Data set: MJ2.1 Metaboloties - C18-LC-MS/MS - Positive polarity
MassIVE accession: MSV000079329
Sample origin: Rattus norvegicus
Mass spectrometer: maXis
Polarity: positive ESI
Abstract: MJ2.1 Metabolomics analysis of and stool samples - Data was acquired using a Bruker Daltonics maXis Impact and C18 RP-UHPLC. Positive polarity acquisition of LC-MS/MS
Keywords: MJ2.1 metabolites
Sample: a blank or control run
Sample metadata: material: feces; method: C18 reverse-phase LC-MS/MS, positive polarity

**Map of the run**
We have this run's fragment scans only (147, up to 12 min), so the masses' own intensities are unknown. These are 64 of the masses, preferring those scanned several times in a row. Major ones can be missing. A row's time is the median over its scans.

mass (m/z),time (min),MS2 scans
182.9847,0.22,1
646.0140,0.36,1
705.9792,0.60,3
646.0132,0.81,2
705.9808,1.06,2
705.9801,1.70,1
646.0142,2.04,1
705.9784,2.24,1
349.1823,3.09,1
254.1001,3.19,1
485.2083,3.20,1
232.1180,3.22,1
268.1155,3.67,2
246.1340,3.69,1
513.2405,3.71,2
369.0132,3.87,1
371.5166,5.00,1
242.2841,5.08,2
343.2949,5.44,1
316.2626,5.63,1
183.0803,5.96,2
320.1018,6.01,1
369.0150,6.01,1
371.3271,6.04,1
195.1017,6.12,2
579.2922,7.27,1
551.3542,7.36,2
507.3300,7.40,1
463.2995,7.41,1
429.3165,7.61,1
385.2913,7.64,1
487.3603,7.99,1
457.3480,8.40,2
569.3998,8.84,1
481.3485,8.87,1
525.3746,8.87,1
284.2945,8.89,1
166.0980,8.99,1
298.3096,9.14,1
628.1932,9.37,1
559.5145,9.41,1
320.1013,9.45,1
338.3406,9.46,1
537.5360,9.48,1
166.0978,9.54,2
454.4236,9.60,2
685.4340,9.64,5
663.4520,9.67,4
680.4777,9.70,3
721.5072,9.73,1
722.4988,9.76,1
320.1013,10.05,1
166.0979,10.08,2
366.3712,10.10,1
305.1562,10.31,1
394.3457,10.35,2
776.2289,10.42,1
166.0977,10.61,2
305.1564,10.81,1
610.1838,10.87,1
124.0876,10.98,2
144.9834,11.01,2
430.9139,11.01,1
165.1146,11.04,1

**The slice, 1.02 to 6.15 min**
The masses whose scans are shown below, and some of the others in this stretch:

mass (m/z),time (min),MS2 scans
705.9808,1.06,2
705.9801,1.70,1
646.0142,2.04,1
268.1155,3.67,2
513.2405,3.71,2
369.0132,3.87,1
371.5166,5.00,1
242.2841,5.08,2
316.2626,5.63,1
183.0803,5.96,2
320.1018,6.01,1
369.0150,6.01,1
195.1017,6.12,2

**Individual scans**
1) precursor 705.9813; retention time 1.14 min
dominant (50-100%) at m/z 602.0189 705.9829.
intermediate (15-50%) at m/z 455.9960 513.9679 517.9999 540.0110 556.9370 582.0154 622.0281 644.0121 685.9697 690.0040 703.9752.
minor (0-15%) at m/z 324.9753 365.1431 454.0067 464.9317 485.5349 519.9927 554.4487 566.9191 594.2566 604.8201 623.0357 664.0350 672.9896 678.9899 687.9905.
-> Ion C19H22FKNO20S2+; neutral C19H22FNO20S2, RDBE 9; structure open.
Peak assignments: m/z 566.9191 C17H8FO17S2+; m/z 622.0281 C19H21KNO20+ (loss of HFS2); m/z 623.0357 C19H22KNO20+•; m/z 644.0121 C19H22FKO19S+•; m/z 685.9697 C19H21KNO20S2+ (loss of HF); m/z 705.9829 precursor

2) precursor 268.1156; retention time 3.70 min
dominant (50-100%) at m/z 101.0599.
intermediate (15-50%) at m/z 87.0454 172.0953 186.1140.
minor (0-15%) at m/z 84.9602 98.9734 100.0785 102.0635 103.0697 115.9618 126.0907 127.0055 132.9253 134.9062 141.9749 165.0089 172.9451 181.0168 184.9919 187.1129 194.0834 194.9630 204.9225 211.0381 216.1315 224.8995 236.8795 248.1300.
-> The ion is C11H19NNaO5+. This ion alone may not settle the call. (p = 0.92).
Peak assignments: m/z 101.0599 C5H9O2+; m/z 172.0953 C6H15NNaO3+ (loss of C5H4O2)

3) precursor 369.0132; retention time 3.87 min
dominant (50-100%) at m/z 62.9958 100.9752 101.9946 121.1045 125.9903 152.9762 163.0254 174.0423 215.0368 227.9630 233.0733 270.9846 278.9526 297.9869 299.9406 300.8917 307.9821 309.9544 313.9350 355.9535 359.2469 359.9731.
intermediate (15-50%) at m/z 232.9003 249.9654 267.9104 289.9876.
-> Reads as inorganic or metal-containing ion. (p = 0.65)

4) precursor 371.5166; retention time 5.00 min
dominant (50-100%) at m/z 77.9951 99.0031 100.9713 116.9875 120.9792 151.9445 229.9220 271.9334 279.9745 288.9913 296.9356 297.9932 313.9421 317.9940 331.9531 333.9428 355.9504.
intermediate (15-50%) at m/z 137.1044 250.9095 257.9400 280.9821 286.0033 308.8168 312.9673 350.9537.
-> Reads as inorganic or metal-containing ion. (p = 0.65)

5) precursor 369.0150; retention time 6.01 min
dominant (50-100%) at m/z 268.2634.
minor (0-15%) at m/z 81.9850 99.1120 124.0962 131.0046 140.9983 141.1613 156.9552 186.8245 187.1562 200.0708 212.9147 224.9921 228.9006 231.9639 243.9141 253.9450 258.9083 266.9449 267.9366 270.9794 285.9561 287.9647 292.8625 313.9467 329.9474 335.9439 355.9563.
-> Reads as inorganic or metal-containing ion. (p = 0.65)

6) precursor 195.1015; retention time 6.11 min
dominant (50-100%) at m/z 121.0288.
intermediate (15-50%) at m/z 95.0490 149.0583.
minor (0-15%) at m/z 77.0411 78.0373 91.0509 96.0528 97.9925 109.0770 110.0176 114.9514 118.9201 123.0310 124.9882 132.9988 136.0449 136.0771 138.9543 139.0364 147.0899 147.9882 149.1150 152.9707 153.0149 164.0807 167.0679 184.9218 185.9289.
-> The ion is C11H15O3+. (p = 1.00).
Ranked candidates for C11H14O3 [M+H]+: 26% Butyl paraben, CCCCOC(=O)c1ccc(O)cc1; 5% Isobutyl 4-hydroxybenzoate, CC(C)COC(=O)c1ccc(O)cc1; 3% 2-(butoxymethyl)cyclohexa-2,5-diene-1,4-dione, CCCCOCC1=CC(=O)C=CC1=O; 66% other
Peak assignments: m/z 95.0490 C6H7O+; m/z 121.0288 C7H5O2+ (loss of C4H10O)

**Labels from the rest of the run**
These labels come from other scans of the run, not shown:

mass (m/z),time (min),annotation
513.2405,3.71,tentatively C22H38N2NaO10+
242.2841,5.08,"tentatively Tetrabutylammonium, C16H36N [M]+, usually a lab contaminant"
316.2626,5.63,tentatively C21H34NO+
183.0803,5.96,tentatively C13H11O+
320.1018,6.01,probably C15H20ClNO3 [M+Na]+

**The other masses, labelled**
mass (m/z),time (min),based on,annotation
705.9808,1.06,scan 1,C19H22FKNO20S2+
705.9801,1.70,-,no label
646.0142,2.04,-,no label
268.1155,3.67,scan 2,probably C11H19NNaO5+
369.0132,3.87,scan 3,probably an inorganic or metal-containing ion
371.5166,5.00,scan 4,probably an inorganic or metal-containing ion
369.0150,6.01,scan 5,probably an inorganic or metal-containing ion
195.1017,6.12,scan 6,C11H15O3+